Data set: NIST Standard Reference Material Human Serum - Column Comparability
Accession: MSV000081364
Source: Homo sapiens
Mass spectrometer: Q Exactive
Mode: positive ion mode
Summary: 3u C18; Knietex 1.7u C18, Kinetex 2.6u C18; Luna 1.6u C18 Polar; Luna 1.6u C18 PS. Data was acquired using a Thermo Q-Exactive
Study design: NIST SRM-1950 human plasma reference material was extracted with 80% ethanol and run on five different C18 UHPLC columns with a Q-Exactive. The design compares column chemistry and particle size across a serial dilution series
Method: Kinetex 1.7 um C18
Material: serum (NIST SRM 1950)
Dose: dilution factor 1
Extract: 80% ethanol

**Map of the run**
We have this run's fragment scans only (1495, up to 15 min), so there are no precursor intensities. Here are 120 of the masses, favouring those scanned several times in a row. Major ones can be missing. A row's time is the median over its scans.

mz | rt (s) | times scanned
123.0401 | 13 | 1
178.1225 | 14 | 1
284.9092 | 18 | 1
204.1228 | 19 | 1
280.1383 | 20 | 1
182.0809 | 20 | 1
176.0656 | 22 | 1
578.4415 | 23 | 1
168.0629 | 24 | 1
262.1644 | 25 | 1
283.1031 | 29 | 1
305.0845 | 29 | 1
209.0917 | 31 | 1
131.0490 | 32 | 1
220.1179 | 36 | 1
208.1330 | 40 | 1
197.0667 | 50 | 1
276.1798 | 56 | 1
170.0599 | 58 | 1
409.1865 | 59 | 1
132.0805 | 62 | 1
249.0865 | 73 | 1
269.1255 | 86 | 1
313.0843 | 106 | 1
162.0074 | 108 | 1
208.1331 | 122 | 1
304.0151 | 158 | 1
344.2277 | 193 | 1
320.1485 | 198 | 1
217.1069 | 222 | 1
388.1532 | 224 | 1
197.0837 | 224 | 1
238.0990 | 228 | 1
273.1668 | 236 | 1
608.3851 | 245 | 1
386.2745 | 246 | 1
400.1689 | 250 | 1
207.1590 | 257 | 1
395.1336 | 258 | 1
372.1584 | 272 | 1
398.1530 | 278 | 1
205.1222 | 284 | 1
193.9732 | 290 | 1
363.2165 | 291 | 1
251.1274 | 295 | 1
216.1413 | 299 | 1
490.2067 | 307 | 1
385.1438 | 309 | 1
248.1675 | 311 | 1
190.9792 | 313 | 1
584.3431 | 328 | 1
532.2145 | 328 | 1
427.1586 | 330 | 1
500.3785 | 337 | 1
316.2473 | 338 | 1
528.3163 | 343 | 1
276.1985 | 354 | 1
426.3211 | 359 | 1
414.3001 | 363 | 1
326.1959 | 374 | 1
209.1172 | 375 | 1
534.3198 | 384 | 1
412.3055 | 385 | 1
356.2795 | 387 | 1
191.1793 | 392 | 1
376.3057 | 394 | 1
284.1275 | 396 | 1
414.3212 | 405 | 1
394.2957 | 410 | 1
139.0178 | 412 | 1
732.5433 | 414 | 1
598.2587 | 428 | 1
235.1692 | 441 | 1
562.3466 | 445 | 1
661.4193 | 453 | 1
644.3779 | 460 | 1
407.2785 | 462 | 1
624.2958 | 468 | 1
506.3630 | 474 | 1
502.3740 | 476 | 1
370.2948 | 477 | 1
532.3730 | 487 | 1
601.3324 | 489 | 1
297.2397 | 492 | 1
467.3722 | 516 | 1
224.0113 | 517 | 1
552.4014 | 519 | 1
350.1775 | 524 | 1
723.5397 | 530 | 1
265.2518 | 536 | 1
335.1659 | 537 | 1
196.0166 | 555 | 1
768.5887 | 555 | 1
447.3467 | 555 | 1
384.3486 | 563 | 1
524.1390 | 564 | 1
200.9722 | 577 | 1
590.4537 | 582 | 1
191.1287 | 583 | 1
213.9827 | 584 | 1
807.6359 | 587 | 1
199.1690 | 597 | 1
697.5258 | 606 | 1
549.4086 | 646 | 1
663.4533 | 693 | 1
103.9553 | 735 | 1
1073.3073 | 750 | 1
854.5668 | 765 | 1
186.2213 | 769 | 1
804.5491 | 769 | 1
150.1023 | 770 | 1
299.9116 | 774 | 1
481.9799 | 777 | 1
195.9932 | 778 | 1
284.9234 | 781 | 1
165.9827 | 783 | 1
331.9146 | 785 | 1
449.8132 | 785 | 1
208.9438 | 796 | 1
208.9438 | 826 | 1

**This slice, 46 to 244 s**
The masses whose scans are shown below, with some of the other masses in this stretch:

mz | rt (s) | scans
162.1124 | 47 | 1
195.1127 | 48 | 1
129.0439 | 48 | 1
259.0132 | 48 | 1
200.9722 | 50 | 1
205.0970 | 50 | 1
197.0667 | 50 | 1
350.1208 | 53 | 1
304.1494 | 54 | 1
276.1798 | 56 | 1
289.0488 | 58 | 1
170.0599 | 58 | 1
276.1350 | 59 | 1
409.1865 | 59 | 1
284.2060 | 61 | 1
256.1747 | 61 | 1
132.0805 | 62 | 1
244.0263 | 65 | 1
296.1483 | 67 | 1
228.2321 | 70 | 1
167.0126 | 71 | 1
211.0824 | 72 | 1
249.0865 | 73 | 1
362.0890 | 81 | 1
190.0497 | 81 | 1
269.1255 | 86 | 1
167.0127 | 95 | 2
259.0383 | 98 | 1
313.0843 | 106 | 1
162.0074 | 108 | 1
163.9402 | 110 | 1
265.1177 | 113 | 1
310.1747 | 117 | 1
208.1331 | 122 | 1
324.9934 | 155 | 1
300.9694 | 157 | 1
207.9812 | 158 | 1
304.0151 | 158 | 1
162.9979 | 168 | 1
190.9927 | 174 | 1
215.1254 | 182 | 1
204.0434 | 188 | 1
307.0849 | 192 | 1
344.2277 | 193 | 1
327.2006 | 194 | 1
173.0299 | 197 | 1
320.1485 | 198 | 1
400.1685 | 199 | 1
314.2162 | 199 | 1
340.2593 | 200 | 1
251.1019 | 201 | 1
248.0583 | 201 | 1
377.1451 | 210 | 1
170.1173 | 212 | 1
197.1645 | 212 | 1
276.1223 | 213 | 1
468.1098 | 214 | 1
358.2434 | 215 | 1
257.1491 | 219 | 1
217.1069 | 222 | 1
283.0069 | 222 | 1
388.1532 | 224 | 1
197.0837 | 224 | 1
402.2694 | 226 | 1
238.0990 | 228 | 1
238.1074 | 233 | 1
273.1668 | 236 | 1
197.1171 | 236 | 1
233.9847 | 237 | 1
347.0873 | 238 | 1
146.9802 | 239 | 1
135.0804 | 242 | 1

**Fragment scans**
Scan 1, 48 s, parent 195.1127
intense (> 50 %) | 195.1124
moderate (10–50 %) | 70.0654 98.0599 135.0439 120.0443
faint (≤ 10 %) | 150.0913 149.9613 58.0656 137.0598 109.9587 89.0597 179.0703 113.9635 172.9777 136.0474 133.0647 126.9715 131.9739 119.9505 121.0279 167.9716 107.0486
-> Ion C10H15N2O2+, likely [M+H]+ of C10H14N2O2; structure open.
Chance of each structure for C10H14N2O2 [M+H]+:
O=C1C2CCCN2C(=O)C2CCCN12 0.53
C=CCC1NC(=O)C2CCCN2C1=O 0.03
not listed 0.44
Annotated peaks:
58.0656 C3H8N+
70.0654 C4H8N+
98.0599 C5H8NO+
120.0443 C7H6NO+
133.0647 C9H9O+
135.0439 C8H7O2+
137.0598 C8H9O2+
150.0913 C9H12NO+
195.1124 C10H15N2O2+ (precursor)

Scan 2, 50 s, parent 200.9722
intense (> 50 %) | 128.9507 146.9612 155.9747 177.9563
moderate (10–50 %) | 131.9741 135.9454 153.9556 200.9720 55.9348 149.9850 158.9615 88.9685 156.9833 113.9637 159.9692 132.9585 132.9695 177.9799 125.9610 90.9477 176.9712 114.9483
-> Losses from the precursor: C2H2O to 158.9615, CO2 to 156.9833. No formula scored well. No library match.

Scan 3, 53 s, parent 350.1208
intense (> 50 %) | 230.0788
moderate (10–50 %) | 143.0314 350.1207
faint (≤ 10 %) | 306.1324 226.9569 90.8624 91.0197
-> Ion C15H21NNaO7+, likely [M+Na]+ of C15H21NO7; structure open. Class: Carboxylic acids and derivatives.
Chance of each structure for C15H21NO7 [M+Na]+:
O=CC(NC(Cc1ccccc1)C(=O)O)C(O)C(O)C(O)CO 0.15
not listed 0.85
Annotated peaks:
143.0314 C4H8NaO4+
230.0788 C11H13NNaO3+
306.1324 C14H21NNaO5+
350.1207 C15H21NNaO7+ (precursor)

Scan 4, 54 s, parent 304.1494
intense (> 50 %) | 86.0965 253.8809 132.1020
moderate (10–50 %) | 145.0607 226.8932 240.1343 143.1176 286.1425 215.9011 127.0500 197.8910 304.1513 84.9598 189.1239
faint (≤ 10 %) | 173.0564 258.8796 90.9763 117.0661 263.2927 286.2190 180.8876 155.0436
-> Ion C12H22N3O6+, likely [M+H]+ of C12H21N3O6; structure open.
Chance of each structure for C12H21N3O6 [M+H]+:
Asp-Gly-Leu, CC(C)CC(NC(=O)CNC(=O)C(N)CC(=O)O)C(=O)O 0.18
Asp-Gly-Ile, CCC(C)C(NC(=O)CNC(=O)C(N)CC(=O)O)C(=O)O 0.07
not listed 0.75
Annotated peaks:
86.0965 C5H12N+
117.0661 C4H9N2O2+
127.0500 C5H7N2O2+
132.1020 C6H14NO2+
143.1176 C7H15N2O+
145.0607 C5H9N2O3+
173.0564 C6H9N2O4+
189.1239 C8H17N2O3+
240.1343 C11H18N3O3+
304.1513 C12H22N3O6+ (precursor)

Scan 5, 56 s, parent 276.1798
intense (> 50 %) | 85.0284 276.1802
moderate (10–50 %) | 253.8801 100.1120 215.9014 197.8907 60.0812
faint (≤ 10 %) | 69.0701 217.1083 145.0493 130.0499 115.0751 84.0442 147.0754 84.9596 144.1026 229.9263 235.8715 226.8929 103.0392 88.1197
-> [M+H]+ of CAR 6:0;O, C13H25NO5 (rule-based lipid annotation).
Annotated peaks:
60.0812 C3H10N+
69.0701 C5H9+
84.0442 C4H6NO+
85.0284 C4H5O2+
100.1120 C6H14N+
115.0751 C6H11O2+
130.0499 C5H8NO3+
144.1026 C7H14NO2+
145.0493 C6H9O4+
276.1802 C13H26NO5+ (precursor)

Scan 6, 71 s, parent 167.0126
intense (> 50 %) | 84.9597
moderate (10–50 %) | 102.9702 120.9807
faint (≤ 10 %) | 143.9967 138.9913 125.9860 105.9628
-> Reads as inorganic or metal-containing ion.

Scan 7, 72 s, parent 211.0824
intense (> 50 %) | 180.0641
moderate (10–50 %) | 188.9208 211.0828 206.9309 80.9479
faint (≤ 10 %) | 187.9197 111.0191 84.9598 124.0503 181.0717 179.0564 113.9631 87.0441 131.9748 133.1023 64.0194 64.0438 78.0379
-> Ion C8H11N4O3+, likely [M+H]+ of C8H10N4O3; structure open. A better scan would help confirm this.
Chance of each structure for C8H10N4O3 [M+H]+:
COn1c(=O)c2c(ncn2C)n(C)c1=O (in silico) 0.13
1-methoxy-3,8-dimethyl-7H-purine-2,6-dione, COn1c(=O)c2[nH]c(C)nc2n(C)c1=O 0.06
6-methoxy-1,4-dimethylpyrazolo[4,5-d]pyrimidine-5,7-dione, COn1c(=O)c2c(cnn2C)n(C)c1=O 0.04
not listed 0.77
Annotated peaks:
87.0441 C4H7O2+
111.0191 C4H3N2O2+
124.0503 C5H6N3O+
179.0564 C7H7N4O2+
180.0641 C7H8N4O2+•
181.0717 C7H9N4O2+
211.0828 C8H11N4O3+ (precursor)

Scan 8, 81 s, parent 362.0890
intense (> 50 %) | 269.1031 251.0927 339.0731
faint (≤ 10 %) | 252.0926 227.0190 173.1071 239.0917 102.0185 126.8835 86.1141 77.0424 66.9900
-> Low-mass fragments fit 173.1071 C11H13N2+, 102.0185 C3H4NO3+. No formula scored well. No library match.

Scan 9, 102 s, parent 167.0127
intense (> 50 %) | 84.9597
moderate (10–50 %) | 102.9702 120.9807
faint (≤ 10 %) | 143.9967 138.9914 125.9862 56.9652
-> Reads as inorganic or metal-containing ion.

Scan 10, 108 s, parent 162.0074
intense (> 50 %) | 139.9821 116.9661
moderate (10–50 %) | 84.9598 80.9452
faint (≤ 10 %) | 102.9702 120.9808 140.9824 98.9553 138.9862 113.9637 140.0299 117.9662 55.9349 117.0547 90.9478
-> Reads as inorganic or metal-containing ion.

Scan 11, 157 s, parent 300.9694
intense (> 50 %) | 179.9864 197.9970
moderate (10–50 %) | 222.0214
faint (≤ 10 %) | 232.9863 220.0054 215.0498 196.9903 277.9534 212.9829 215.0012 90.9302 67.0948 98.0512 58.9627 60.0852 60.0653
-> Candidate ion formulas, none certain: C8H5N4O5S2+ 0.22. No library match.

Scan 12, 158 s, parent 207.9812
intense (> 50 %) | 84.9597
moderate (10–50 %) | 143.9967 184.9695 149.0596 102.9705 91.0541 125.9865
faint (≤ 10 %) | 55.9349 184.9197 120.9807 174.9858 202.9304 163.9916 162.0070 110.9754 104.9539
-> Reads as inorganic or metal-containing ion.

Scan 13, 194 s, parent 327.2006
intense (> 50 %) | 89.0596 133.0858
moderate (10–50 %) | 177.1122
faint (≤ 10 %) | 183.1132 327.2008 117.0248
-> [M+H]+ of C14H30O8: heptaethylene glycol, OCCOCCOCCOCCOCCOCCOCCO. Class: Organooxygen compounds.
Chance of each structure for C14H30O8 [M+H]+:
heptaethylene glycol, OCCOCCOCCOCCOCCOCCOCCO 0.97
not listed 0.03
Annotated peaks:
89.0596 C4H9O2+ (piece *CCOCCO)
133.0858 C6H13O3+ (piece *CCOCCOCCO)
177.1122 C8H17O4+ (piece *CCOCCOCCOCCO)
327.2008 C14H31O8+ (precursor)

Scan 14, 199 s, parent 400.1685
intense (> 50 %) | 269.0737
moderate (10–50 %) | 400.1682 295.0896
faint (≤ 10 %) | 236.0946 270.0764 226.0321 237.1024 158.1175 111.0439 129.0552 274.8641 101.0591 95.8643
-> Ion C21H26N3O3S+, likely [M+H]+ of C21H25N3O3S; structure open. Class: Benzothiazepines.
Chance of each structure for C21H25N3O3S [M+H]+:
7-Hydroxy Quetiapine, OCCOCCN1CCN(C2=Nc3ccc(O)cc3Sc3ccccc32)CC1 0.56
Quetiapine Sulfoxide, [O-][S+]1c2ccccc2N=C(N2CCN(CCOCCO)CC2)c2ccccc21 0.06
OCCOCCN1CCN(C2=Nc3cc(O)ccc3Sc3ccccc32)CC1 0.04
not listed 0.34
Annotated peaks:
226.0321 C13H8NOS+
269.0737 C15H13N2OS+
295.0896 C17H15N2OS+
400.1682 C21H26N3O3S+ (precursor)

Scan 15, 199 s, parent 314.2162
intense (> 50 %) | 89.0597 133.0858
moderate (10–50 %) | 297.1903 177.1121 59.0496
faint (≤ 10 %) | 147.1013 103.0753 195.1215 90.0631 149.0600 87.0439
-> Ion C13H32NO7+, likely [M+NH4]+ of C13H28O7; structure open. Class: Organooxygen compounds.
Annotated peaks:
59.0496 C3H7O+
89.0597 C4H9O2+
133.0858 C6H13O3+
147.1013 C7H15O3+
297.1903 C13H29O7+

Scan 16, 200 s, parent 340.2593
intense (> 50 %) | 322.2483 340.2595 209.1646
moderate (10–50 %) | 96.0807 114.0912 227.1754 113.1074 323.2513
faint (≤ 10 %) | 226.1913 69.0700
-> Composition C18H34N3O3+; not identified further. Class: Lactams.
Annotated peaks:
96.0807 C6H10N+
113.1074 C6H13N2+
114.0912 C6H12NO+
209.1646 C12H21N2O+
226.1913 C12H24N3O+
227.1754 C12H23N2O2+
322.2483 C18H32N3O2+
340.2595 C18H34N3O3+ (precursor)

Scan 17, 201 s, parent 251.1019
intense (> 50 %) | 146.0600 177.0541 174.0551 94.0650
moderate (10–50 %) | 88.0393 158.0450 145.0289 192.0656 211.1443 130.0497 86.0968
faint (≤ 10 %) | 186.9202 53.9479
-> C12H14N2O4, [M+H]+: CC(=O)NC(CC(=O)c1ccccc1N)C(=O)O or an isomer (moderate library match).
Annotated peaks:
88.0393 C3H6NO2+
94.0650 C6H8N+
130.0497 C5H8NO3+
146.0600 C9H8NO+
158.0450 C6H8NO4+
174.0551 C10H8NO2+
192.0656 C10H10NO3+

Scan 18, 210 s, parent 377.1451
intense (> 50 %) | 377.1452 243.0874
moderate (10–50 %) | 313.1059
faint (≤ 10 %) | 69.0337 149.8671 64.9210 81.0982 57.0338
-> Tentatively Riboflavin, Cc1cc2nc3c(=O)[nH]c(=O)nc-3n(CC(O)C(O)C(O)CO)c2cc1C (C17H20N4O6, [M+H]+). Class: Pteridines and derivatives.
Chance of each structure for C17H20N4O6 [M+H]+:
Riboflavin, Cc1cc2nc3c(=O)[nH]c(=O)nc-3n(CC(O)C(O)C(O)CO)c2cc1C 0.55
Cc1ccc2c(nc3c(=O)[nH]c(=O)nc-3n2CC(O)C(O)C(O)CO)c1C 0.09
Cc1ccc2nc3c(=O)[nH]c(=O)nc-3n(CC(O)C(O)C(O)CO)c2c1C 0.04
not listed 0.32
Annotated peaks:
57.0338 C3H5O+
69.0337 C4H5O+
243.0874 C12H11N4O2+
313.1059 C16H15N3O4+•
377.1452 C17H21N4O6+ (precursor)

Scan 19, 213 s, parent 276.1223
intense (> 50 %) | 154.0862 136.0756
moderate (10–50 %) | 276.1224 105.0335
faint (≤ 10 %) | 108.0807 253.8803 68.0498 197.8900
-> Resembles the [M+H]+ spectrum of Norcocaine (COC(=O)C1C2CCC(CC1OC(=O)c1ccccc1)N2, m/z 290.1387); the precursor differs by -CH2. Ion C15H18NO4+, neutral C15H17NO4. Suggests one CH2 fewer (demethylated form or lower homolog).
Annotated peaks:
68.0498 C4H6N+
105.0335 C7H5O+
108.0807 C7H10N+
136.0756 C8H10NO+
154.0862 C8H12NO2+
276.1224 C15H18NO4+ (precursor)

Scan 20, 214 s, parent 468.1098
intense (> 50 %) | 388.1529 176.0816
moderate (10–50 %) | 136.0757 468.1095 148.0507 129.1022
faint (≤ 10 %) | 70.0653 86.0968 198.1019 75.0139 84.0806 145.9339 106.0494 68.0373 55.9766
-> Ion C19H23ClN5O5S+, likely [M+H]+ of C19H22ClN5O5S; structure open. Class: Diazinanes.
Chance of each structure for C19H22ClN5O5S [M+H]+:
O=c1n(CCCN2CCN(c3ccc(OS(=O)(=O)O)c(Cl)c3)CC2)nc2ccccn12 (in silico) 0.13
O=c1n(CCCN2CCN(c3ccc(Cl)c(OS(=O)(=O)O)c3)CC2)nc2ccccn12 (in silico) 0.08
not listed 0.79
Annotated peaks:
70.0653 C4H8N+
84.0806 C5H10N+
86.0968 C5H12N+
106.0494 C3H8NO3+
129.1022 C6H13N2O+
136.0757 C8H10NO+
148.0507 C7H6N3O+
176.0816 C9H10N3O+
388.1529 C19H23ClN5O2+
468.1095 C19H23ClN5O5S+ (precursor)

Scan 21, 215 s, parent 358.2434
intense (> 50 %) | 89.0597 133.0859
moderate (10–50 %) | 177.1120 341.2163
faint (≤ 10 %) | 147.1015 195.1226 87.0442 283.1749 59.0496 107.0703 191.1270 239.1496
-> Ion C15H36NO8+, likely [M+NH4]+ of C15H32O8; structure open. Class: Organooxygen compounds.
Annotated peaks:
89.0597 C4H9O2+
133.0859 C6H13O3+
147.1015 C7H15O3+
177.1120 C8H17O4+
195.1226 C8H19O5+
341.2163 C15H33O8+

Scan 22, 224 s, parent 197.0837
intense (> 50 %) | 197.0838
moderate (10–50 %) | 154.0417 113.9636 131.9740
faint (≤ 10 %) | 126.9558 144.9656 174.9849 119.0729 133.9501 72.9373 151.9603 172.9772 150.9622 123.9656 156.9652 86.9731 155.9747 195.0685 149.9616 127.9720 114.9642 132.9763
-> Tentatively 1-(3-Chlorophenyl)piperazine, Clc1cccc(N2CCNCC2)c1 (C10H13ClN2, [M+H]+).

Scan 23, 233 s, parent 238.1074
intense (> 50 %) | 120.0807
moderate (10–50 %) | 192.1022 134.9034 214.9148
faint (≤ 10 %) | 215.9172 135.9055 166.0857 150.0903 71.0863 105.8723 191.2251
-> Ion C12H16NO4+, likely [M+H]+ of C12H15NO4; structure open. A better scan would help confirm this.
Chance of each structure for C12H15NO4 [M+H]+:
N-lactoyl-phenylalanine, CC(O)C(=O)NC(Cc1ccccc1)C(=O)O 0.27
2-[(2-methoxyacetyl)amino]-3-phenylpropanoic acid, COCC(=O)NC(Cc1ccccc1)C(=O)O 0.05
3-hydroxypropionyl phenylalanine, O=C(CCO)NC(Cc1ccccc1)C(=O)O 0.04
not listed 0.64
Annotated peaks:
120.0807 C8H10N+
150.0903 C9H12NO+
166.0857 C9H12NO2+
192.1022 C11H14NO2+

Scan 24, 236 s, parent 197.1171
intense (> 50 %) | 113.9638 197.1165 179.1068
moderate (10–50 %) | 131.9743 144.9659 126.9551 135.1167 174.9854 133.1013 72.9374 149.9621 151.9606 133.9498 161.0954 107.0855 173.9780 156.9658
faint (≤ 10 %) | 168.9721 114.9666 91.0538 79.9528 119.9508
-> Composition C11H17O3+; not identified further. A better scan would help confirm this. Much of the strong signal is not assigned to this ion.

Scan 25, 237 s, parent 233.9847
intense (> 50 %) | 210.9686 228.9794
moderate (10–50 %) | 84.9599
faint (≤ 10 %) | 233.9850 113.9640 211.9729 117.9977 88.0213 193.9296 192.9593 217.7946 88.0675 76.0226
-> Reads as inorganic or metal-containing ion.

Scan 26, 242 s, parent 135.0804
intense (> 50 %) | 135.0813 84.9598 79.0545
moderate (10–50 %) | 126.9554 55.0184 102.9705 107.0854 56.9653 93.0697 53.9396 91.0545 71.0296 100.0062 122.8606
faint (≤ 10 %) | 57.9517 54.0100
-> Composition C9H11O+; not identified further.

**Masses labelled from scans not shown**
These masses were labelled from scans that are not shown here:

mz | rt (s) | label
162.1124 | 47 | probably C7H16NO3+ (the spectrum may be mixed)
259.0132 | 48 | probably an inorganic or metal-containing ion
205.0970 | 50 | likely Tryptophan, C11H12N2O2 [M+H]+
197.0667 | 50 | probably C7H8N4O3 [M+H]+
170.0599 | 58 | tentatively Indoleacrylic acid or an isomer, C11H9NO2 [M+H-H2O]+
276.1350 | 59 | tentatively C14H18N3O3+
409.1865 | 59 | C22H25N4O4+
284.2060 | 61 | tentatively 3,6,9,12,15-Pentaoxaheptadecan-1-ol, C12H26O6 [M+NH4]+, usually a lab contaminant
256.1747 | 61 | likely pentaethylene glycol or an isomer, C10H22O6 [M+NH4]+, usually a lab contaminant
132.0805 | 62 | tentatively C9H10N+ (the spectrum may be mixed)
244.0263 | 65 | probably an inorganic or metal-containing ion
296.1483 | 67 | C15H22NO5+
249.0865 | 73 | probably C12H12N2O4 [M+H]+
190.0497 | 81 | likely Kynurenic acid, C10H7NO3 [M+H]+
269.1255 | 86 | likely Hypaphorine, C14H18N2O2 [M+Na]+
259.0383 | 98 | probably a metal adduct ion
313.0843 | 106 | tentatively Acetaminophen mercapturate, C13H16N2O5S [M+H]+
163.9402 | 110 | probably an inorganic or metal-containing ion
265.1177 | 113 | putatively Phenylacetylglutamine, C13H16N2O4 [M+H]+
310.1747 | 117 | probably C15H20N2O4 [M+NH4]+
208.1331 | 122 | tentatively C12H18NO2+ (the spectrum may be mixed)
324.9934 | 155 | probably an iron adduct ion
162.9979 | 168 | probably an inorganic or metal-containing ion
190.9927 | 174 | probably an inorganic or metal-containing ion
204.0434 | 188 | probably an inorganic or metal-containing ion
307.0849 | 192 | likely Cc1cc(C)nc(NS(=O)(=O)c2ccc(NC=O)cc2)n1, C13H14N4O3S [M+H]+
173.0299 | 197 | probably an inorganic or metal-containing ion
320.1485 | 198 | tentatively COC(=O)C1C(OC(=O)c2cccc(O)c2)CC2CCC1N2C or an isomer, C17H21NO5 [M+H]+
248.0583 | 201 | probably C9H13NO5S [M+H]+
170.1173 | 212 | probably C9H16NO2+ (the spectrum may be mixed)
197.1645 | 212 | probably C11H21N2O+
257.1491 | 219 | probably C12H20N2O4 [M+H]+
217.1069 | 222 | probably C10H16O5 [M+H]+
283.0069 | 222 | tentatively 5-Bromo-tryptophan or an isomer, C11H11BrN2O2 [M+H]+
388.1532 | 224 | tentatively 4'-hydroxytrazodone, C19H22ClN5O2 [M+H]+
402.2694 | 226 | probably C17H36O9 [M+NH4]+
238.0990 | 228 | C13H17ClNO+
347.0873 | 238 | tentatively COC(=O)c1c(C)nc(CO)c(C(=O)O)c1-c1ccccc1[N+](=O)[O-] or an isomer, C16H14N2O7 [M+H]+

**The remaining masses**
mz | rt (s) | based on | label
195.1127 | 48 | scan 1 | probably C10H14N2O2 [M+H]+
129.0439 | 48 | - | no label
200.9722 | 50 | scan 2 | no label
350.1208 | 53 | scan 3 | probably C15H21NO7 [M+Na]+
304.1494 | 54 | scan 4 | probably C12H21N3O6 [M+H]+
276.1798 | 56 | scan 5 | CAR 6:0;O, C13H25NO5 [M+H]+
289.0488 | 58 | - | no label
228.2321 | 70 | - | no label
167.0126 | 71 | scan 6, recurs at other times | probably an inorganic or metal-containing ion (perhaps background, or a peak's tail)
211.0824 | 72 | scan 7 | probably C8H10N4O3 [M+H]+
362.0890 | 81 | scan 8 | no label
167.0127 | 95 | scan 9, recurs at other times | probably an inorganic or metal-containing ion (perhaps background, or a peak's tail)
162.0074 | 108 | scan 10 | probably an inorganic or metal-containing ion
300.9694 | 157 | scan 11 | no label
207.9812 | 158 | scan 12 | probably an inorganic or metal-containing ion
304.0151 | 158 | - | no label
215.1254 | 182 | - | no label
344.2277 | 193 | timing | probably [M+NH4]+ of the molecule that gives 327.2006 (heptaethylene glycol), usually a lab contaminant
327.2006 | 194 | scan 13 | heptaethylene glycol, C14H30O8 [M+H]+, usually a lab contaminant
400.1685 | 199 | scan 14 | probably C21H25N3O3S [M+H]+
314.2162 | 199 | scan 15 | probably C13H28O7 [M+NH4]+
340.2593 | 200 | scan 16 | C18H34N3O3+
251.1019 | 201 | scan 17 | tentatively CC(=O)NC(CC(=O)c1ccccc1N)C(=O)O or an isomer, C12H14N2O4 [M+H]+
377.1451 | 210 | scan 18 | tentatively Riboflavin, C17H20N4O6 [M+H]+
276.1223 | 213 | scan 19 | probably C15H17NO4 [M+H]+
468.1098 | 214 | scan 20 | probably C19H22ClN5O5S [M+H]+
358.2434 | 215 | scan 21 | probably C15H32O8 [M+NH4]+
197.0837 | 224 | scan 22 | tentatively 1-(3-Chlorophenyl)piperazine, C10H13ClN2 [M+H]+
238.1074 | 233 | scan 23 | probably C12H15NO4 [M+H]+
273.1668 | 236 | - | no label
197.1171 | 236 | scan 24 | probably C11H17O3+ (the spectrum may be mixed)
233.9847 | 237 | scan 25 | probably an inorganic or metal-containing ion
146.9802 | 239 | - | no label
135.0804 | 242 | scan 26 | probably C9H11O+

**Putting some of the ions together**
- At 194 s, 2 masses probably come from one molecule, heptaethylene glycol (C14H30O8), usually a lab contaminant: 327.2006 [M+H]+ and 344.2277 [M+NH4]+.